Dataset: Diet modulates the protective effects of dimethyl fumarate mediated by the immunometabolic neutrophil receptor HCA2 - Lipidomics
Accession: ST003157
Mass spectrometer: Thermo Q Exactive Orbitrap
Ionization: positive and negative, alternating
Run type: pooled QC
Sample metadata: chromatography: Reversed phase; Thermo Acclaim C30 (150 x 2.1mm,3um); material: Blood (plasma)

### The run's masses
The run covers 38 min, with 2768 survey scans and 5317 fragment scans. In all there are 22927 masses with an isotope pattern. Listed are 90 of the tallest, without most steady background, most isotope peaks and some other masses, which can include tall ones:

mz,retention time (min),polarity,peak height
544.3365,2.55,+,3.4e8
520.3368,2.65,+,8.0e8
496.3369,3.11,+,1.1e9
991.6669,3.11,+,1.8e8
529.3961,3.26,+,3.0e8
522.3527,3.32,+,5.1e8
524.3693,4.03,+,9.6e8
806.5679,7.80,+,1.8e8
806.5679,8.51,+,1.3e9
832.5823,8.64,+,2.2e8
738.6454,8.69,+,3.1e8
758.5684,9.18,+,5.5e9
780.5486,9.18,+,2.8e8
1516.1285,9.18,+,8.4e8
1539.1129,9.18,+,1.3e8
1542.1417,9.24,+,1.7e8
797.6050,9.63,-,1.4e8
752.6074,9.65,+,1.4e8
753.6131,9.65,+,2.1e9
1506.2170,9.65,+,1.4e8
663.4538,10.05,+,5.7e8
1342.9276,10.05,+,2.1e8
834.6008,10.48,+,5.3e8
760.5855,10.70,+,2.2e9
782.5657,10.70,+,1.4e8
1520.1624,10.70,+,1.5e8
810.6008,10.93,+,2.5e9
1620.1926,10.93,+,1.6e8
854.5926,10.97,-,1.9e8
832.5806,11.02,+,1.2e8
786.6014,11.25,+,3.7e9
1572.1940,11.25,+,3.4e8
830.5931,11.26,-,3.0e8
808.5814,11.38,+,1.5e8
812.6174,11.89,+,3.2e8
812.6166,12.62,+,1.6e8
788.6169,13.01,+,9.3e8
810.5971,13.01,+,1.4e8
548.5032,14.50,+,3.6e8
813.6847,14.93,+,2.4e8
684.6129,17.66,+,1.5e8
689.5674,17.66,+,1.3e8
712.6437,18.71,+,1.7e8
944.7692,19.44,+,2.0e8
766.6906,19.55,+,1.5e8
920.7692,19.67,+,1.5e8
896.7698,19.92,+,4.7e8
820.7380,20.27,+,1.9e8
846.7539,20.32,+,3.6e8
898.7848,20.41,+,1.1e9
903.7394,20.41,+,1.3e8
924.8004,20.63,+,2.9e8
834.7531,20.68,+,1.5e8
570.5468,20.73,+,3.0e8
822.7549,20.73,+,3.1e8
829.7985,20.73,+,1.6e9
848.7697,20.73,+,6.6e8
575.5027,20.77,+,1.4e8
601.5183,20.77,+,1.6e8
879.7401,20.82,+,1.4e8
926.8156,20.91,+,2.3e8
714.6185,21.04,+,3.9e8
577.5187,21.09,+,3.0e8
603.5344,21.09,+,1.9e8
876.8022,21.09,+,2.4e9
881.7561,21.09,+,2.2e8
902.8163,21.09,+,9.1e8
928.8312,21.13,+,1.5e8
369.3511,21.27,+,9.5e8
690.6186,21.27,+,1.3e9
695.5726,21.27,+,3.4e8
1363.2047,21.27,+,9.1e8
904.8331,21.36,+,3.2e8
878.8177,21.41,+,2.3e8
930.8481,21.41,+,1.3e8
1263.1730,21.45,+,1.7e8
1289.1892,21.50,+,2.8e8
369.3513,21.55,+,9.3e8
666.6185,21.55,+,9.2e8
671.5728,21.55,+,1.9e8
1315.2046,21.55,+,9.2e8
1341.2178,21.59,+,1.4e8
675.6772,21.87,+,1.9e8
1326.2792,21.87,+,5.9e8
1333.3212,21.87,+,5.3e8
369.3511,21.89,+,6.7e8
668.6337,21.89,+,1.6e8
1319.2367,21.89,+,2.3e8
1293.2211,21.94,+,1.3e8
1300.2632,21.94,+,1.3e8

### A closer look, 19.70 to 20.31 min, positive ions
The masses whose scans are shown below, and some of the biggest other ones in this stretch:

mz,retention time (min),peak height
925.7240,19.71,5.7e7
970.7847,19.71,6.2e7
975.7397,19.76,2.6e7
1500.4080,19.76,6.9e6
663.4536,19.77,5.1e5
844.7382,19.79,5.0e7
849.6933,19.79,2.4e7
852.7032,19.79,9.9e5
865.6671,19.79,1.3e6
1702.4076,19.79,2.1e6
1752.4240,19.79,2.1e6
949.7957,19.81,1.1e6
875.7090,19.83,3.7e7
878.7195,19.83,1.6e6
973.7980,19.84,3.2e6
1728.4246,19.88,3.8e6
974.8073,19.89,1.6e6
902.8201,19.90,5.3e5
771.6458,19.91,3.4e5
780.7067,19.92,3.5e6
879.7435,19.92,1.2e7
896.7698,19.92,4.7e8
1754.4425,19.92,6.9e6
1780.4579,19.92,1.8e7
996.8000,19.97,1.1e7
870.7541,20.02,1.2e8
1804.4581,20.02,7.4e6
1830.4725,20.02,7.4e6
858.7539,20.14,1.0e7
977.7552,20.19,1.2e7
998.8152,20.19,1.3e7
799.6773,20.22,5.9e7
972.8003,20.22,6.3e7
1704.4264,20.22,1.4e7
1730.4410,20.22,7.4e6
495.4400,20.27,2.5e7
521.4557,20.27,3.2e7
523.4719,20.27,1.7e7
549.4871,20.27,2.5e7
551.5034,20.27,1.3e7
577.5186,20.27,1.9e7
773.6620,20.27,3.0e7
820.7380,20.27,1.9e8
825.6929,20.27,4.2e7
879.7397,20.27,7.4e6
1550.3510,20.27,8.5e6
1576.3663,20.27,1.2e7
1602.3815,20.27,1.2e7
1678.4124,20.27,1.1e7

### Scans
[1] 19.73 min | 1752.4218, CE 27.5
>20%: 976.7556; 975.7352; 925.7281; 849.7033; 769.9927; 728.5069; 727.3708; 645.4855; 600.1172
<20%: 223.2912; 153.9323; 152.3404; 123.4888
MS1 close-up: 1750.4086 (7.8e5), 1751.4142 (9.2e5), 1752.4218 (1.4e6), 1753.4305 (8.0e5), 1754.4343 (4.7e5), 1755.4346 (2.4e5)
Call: Best ion formula, uncertain: C112H192NaO12+. This ion alone may not settle the call. Much of the strong signal is not assigned to this ion.

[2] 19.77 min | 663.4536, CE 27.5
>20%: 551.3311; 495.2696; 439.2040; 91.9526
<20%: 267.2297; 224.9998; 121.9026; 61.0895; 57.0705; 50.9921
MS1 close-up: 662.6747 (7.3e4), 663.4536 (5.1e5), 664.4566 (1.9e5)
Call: Likely Tris(2,4-di-tert-butylphenyl)phosphate, CC(C)(C)c1ccc(OP(=O)(Oc2ccc(C(C)(C)C)cc2C(C)(C)C)Oc2ccc(C(C)(C)C)cc2C(C)(C)C)c(C(C)(C)C)c1 or a close isomer (C42H63O4P, [M+H]+).
Possible structures for C42H63O4P [M+H]+ (probability): Tris(2,4-di-tert-butylphenyl)phosphate, CC(C)(C)c1ccc(OP(=O)(Oc2ccc(C(C)(C)C)cc2C(C)(C)C)Oc2ccc(C(C)(C)C)cc2C(C)(C)C)c(C(C)(C)C)c1 38%; tris(3,5-ditert-butylphenyl) phosphate, CC(C)(C)c1cc(OP(=O)(Oc2cc(C(C)(C)C)cc(C(C)(C)C)c2)Oc2cc(C(C)(C)C)cc(C(C)(C)C)c2)cc(C(C)(C)C)c1 4%; not listed 58%
Peaks: 57.0705 C4H9+; 439.2040 C26H32O4P+; 495.2696 C30H40O4P+ (C12H24 lost); 551.3311 C34H48O4P+ (C8H16 lost)

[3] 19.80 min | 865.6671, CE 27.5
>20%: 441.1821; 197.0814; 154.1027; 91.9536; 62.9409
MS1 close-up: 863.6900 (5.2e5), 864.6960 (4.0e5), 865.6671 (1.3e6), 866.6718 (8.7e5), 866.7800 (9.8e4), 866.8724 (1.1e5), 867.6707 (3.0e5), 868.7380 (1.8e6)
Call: Best ion formula, uncertain: C53H94KO6+. This ion alone may not settle the call. Much of the strong signal is not assigned to this ion.

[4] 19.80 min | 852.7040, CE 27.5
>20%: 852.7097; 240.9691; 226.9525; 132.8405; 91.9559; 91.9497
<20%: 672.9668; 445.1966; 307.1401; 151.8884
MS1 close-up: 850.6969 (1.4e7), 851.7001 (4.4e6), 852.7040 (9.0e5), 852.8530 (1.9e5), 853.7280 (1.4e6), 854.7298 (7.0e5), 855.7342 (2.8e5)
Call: Best ion formula, uncertain: C52H95NNaO6+. This ion alone may not settle the call. Much of the strong signal is not assigned to this ion.

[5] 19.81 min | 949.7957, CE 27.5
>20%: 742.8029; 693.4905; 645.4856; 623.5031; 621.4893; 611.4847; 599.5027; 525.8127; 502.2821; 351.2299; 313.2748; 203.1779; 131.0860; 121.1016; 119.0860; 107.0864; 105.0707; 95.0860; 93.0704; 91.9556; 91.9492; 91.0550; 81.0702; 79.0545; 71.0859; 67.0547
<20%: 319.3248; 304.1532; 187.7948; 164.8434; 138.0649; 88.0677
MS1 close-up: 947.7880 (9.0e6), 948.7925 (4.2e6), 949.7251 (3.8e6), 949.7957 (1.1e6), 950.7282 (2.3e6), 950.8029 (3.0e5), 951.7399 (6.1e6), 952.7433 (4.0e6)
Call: Best ion formula, uncertain: C60H105N2O6+. This ion alone may not settle the call. The spectrum may be mixed.
Peaks: 67.0547 C5H7+; 71.0859 C5H11+; 79.0545 C6H7+; 81.0702 C6H9+; 91.0550 C7H7+; 93.0704 C7H9+; 95.0860 C7H11+; 105.0707 C8H9+; 107.0864 C8H11+; 119.0860 C9H11+; 121.1016 C9H13+; 131.0860 C10H11+; 313.2748 C19H37O3+; 351.2299 C19H31N2O4+; 611.4847 C38H63N2O4+; 645.4856 C38H65N2O6+

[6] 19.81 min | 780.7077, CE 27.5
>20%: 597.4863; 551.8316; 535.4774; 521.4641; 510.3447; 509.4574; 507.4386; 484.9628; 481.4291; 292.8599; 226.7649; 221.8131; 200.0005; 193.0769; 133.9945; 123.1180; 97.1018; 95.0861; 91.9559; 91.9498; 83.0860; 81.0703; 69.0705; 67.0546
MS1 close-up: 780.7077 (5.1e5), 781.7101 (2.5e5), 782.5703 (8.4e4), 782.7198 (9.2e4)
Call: Ion formula C48H94NO6+; adduct and structure open.

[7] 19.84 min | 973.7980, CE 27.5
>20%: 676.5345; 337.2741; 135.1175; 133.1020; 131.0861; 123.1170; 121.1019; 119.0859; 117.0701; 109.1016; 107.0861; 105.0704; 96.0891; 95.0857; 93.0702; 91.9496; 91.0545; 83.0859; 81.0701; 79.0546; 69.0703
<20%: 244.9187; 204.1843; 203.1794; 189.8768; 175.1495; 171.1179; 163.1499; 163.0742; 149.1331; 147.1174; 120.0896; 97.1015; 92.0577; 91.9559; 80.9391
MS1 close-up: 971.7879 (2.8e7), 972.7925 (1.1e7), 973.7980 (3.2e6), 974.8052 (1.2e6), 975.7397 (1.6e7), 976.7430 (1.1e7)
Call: Best ion formula, uncertain: C62H105N2O6+. This ion alone may not settle the call.
Peaks: 69.0703 C5H9+; 79.0546 C6H7+; 81.0701 C6H9+; 83.0859 C6H11+; 91.0545 C7H7+; 93.0702 C7H9+; 95.0857 C7H11+; 97.1015 C7H13+; 105.0704 C8H9+; 107.0861 C8H11+; 109.1016 C8H13+; 117.0701 C9H9+; 119.0859 C9H11+; 121.1019 C9H13+; 123.1170 C9H15+; 131.0861 C10H11+; 133.1020 C10H13+; 135.1175 C10H15+; 147.1174 C11H15+; 149.1331 C11H17+; 171.1179 C13H15+; 175.1495 C13H19+; 203.1794 C15H23+; 337.2741 C21H37O3+; 676.5345 C44H70NO4+

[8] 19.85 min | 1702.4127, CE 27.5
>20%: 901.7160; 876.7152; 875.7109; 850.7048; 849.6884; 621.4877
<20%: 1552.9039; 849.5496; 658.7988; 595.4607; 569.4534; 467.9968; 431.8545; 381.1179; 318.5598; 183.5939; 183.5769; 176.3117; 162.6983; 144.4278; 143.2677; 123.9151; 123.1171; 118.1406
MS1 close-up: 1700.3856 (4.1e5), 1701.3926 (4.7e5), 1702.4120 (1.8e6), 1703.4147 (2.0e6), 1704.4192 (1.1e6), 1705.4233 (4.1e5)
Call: Ion formula C110H189O12+; adduct and structure open. This ion alone may not settle the call. Much of the strong signal is not assigned to this ion.

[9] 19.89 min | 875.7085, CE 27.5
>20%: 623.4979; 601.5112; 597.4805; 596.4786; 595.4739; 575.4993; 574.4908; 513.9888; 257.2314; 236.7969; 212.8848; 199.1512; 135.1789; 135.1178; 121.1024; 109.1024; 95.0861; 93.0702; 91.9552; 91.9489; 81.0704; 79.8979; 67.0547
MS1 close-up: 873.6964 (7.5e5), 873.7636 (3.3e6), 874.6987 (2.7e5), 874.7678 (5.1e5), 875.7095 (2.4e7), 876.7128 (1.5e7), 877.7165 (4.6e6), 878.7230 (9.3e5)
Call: Ion formula C55H96NaO6+; adduct and structure open. A better scan would help confirm this.

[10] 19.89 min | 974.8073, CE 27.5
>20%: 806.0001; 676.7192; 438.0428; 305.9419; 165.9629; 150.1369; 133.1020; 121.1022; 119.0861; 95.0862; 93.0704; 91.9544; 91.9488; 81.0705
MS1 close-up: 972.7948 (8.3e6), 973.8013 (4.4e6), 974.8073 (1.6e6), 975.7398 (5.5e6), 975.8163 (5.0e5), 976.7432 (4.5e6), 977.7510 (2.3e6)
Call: Ion formula C63H106NO6+; adduct and structure open. What was isolated is the M+2 isotope of that ion.

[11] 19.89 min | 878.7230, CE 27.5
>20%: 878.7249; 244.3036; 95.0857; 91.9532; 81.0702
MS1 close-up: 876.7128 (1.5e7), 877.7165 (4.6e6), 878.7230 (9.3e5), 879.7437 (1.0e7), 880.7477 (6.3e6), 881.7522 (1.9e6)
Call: Best ion formula, uncertain: C56H96NO6+.

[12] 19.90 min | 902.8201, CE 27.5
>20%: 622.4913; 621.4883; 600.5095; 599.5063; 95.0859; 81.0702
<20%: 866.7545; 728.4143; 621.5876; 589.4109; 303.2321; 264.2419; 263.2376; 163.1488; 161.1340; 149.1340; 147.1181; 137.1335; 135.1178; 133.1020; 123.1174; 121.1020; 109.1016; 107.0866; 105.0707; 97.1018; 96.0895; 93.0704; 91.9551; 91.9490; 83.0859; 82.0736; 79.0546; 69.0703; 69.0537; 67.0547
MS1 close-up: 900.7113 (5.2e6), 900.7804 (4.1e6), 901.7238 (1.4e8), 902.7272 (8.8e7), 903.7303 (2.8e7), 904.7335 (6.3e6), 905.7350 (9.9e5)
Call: No formula scored well. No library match. The spectrum may be mixed.

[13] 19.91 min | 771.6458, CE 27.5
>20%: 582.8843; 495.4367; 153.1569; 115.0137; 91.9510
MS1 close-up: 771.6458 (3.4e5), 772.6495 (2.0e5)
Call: Best ion formula, uncertain: C47H88NaO6+. This ion alone may not settle the call. Much of the strong signal is not assigned to this ion.

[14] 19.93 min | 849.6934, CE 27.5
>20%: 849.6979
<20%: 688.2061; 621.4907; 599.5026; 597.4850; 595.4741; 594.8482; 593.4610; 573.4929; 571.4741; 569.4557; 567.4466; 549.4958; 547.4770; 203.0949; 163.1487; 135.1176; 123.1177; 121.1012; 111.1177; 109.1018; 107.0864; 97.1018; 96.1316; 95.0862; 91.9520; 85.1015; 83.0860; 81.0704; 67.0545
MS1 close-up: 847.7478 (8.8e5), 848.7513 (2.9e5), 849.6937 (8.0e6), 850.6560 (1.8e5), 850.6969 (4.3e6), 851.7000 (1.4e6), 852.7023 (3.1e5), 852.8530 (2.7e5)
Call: Comes out with scan 3, and the two masses fit one molecule, C53H94O6, as [M+K]+ there and [M+Na]+ here. That would make the ion C53H94NaO6+.
Peaks: 67.0545 C5H7+; 81.0704 C6H9+; 83.0860 C6H11+; 85.1015 C6H13+; 95.0862 C7H11+; 97.1018 C7H13+; 107.0864 C8H11+; 109.1018 C8H13+; 111.1177 C8H15+; 121.1012 C9H13+; 123.1177 C9H15+; 135.1176 C10H15+; 163.1487 C12H19+; 547.4770 C35H63O4+; 567.4466 C37H59O4+; 573.4929 C37H65O4+; 597.4850 C37H66NaO4+; 621.4907 C39H66NaO4+; 849.6979 C53H94NaO6+ precursor

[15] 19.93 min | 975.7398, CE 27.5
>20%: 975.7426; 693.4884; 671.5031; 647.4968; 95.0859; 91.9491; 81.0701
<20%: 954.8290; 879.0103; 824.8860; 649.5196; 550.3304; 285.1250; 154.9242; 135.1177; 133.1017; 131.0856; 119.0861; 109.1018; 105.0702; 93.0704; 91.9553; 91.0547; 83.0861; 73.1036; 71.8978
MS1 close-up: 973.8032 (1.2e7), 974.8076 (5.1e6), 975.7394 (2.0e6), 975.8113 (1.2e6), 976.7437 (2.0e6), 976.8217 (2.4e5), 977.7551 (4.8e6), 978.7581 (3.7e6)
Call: Best ion formula, uncertain: C63H100NaO6+. A better scan would help confirm this.
Peaks: 81.0701 C6H9+; 83.0861 C6H11+; 91.0547 C7H7+; 93.0704 C7H9+; 95.0859 C7H11+; 105.0702 C8H9+; 109.1018 C8H13+; 119.0861 C9H11+; 131.0856 C10H11+; 133.1017 C10H13+; 135.1177 C10H15+; 285.1250 C19H18NaO+; 975.7426 C63H100NaO6+ precursor

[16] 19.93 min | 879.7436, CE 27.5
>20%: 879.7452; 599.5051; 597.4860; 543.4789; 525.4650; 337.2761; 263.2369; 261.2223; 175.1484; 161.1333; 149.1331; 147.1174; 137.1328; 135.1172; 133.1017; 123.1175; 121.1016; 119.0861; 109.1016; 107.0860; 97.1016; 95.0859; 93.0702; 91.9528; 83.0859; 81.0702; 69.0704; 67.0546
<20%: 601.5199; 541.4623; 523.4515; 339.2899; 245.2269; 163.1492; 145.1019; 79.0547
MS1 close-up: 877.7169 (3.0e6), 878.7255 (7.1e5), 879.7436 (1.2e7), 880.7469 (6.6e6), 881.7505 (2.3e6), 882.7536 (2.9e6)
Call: Best ion formula, uncertain: C57H99O6+.
Peaks: 67.0546 C5H7+; 69.0704 C5H9+; 79.0547 C6H7+; 81.0702 C6H9+; 83.0859 C6H11+; 93.0702 C7H9+; 95.0859 C7H11+; 97.1016 C7H13+; 107.0860 C8H11+; 109.1016 C8H13+; 119.0861 C9H11+; 121.1016 C9H13+; 123.1175 C9H15+; 133.1017 C10H13+; 135.1172 C10H15+; 137.1328 C10H17+; 145.1019 C11H13+; 147.1174 C11H15+; 149.1331 C11H17+; 161.1333 C12H17+; 163.1492 C12H19+; 175.1484 C13H19+; 245.2269 C18H29+; 261.2223 C18H29O+; 263.2369 C18H31O+; 337.2761 C21H37O3+; 339.2899 C21H39O3+; 523.4515 C36H59O2+; 525.4650 C36H61O2+; 541.4623 C36H61O3+; 543.4789 C36H63O3+; 597.4860 C39H65O4+; 599.5051 C39H67O4+; 601.5199 C39H69O4+; 879.7452 C57H99O6+ precursor

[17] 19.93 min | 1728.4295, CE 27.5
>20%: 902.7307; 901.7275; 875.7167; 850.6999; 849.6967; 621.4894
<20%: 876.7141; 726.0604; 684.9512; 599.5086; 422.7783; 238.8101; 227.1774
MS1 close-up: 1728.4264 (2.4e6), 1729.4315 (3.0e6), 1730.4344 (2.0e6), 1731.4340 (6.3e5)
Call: Best ion formula, uncertain: C110H192NaO12+. This ion alone may not settle the call. Much of the strong signal is not assigned to this ion.

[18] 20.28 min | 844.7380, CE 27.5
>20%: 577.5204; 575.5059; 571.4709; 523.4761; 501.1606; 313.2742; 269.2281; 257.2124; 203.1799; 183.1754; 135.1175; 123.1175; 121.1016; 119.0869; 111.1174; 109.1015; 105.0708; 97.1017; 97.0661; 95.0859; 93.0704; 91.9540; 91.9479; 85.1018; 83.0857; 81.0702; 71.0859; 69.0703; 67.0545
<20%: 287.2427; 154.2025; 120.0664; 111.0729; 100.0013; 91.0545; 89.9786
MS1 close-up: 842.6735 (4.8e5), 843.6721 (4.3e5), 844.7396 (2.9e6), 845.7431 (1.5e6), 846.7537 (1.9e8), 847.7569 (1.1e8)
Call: This mass peaks at the same time as that of scan 14, and together they fit one molecule, C53H94O6, as [M+Na]+ there and [M+NH4]+ here. That would make the ion C53H98NO6+.
Peaks: 67.0545 C5H7+; 69.0703 C5H9+; 71.0859 C5H11+; 81.0702 C6H9+; 83.0857 C6H11+; 85.1018 C6H13+; 91.0545 C7H7+; 93.0704 C7H9+; 95.0859 C7H11+; 97.0661 C6H9O+; 97.1017 C7H13+; 105.0708 C8H9+; 109.1015 C8H13+; 111.1174 C8H15+; 119.0869 C9H11+; 121.1016 C9H13+; 123.1175 C9H15+; 135.1175 C10H15+; 183.1754 C12H23O+; 203.1799 C15H23+; 257.2124 C15H29O3+; 269.2281 C20H29+; 313.2742 C19H37O3+; 523.4761 C33H63O4+; 571.4709 C37H63O4+; 575.5059 C37H67O4+; 577.5204 C37H69O4+

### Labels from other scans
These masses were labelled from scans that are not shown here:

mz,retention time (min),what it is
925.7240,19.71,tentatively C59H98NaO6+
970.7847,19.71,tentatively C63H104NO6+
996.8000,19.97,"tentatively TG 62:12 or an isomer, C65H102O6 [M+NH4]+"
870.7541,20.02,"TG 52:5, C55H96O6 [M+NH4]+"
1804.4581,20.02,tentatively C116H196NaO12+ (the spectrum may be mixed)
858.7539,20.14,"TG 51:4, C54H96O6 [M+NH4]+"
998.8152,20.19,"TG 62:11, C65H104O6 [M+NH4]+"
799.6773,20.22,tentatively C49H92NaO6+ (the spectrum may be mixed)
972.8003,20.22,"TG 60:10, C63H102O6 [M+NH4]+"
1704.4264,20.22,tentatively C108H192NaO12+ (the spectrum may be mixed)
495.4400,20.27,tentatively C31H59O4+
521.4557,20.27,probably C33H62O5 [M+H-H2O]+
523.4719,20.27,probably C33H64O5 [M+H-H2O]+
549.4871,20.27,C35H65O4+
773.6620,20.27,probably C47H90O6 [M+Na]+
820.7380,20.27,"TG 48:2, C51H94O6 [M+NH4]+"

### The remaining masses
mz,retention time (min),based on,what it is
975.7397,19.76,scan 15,tentatively C63H100NaO6+
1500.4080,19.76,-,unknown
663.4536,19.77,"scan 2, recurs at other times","likely Tris(2,4-di-tert-butylphenyl)phosphate or an isomer, C42H63O4P [M+H]+, usually a lab contaminant (perhaps background, or a peak's tail)"
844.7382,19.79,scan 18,probably C53H94O6 [M+NH4]+
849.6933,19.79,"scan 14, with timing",probably [M+Na]+ of the molecule that gives 844.7382 (C53H94O6)
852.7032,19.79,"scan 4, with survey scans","probably an isotope peak of 849.6933, and not the ion that its scan alone suggests"
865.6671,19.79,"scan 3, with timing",probably [M+K]+ of the molecule that gives 844.7382 (C53H94O6)
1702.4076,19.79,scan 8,probably C110H189O12+ (the spectrum may be mixed)
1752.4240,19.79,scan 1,tentatively C112H192NaO12+ (the spectrum may be mixed)
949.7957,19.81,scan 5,tentatively C60H105N2O6+ (the spectrum may be mixed)
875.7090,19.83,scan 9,probably C55H96NaO6+
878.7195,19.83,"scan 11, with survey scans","probably an isotope peak of 875.7090, and not the ion that its scan alone suggests"
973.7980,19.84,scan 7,tentatively C62H105N2O6+
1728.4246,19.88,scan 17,tentatively C110H192NaO12+ (the spectrum may be mixed)
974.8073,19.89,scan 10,perhaps an isotope peak of C63H106NO6+
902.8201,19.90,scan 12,unknown
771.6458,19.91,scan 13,tentatively C47H88NaO6+ (the spectrum may be mixed)
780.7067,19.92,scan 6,probably C48H94NO6+
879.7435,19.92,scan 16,"tentatively C57H99O6+, which with 896.7698 and 1780.4579 fits [M+H]+ of C57H98O6"
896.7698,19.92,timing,probably [M+NH4]+ of the molecule that gives 879.7435 (tentatively C57H98O6)
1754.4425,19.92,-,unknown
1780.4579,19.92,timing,probably [2M+Na]+ of the molecule that gives 879.7435 (tentatively C57H98O6)
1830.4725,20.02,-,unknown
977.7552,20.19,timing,probably [M+Na]+ of the molecule that gives 972.8003 (TG 60:10)
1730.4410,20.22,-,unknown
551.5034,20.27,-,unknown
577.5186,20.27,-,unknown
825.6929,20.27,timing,probably [M+Na]+ of the molecule that gives 820.7380 (TG 48:2)
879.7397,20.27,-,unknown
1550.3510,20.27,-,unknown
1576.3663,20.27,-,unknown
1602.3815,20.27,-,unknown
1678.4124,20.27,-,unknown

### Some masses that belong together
- At 19.79 min, 3 masses probably come from one molecule, C53H94O6: 844.7382 [M+NH4]+, 849.6933 [M+Na]+ and 865.6671 [M+K]+.
- At 19.92 min, 3 masses probably come from one molecule, C57H98O6: 879.7435 [M+H]+, 896.7698 [M+NH4]+ and 1780.4579 [2M+Na]+.
- At 20.22 min, 2 masses probably come from one molecule, TG 60:10 (C63H102O6): 972.8003 [M+NH4]+ and 977.7552 [M+Na]+.
- At 20.27 min, 2 masses probably come from one molecule, TG 48:2 (C51H94O6): 820.7380 [M+NH4]+ and 825.6929 [M+Na]+.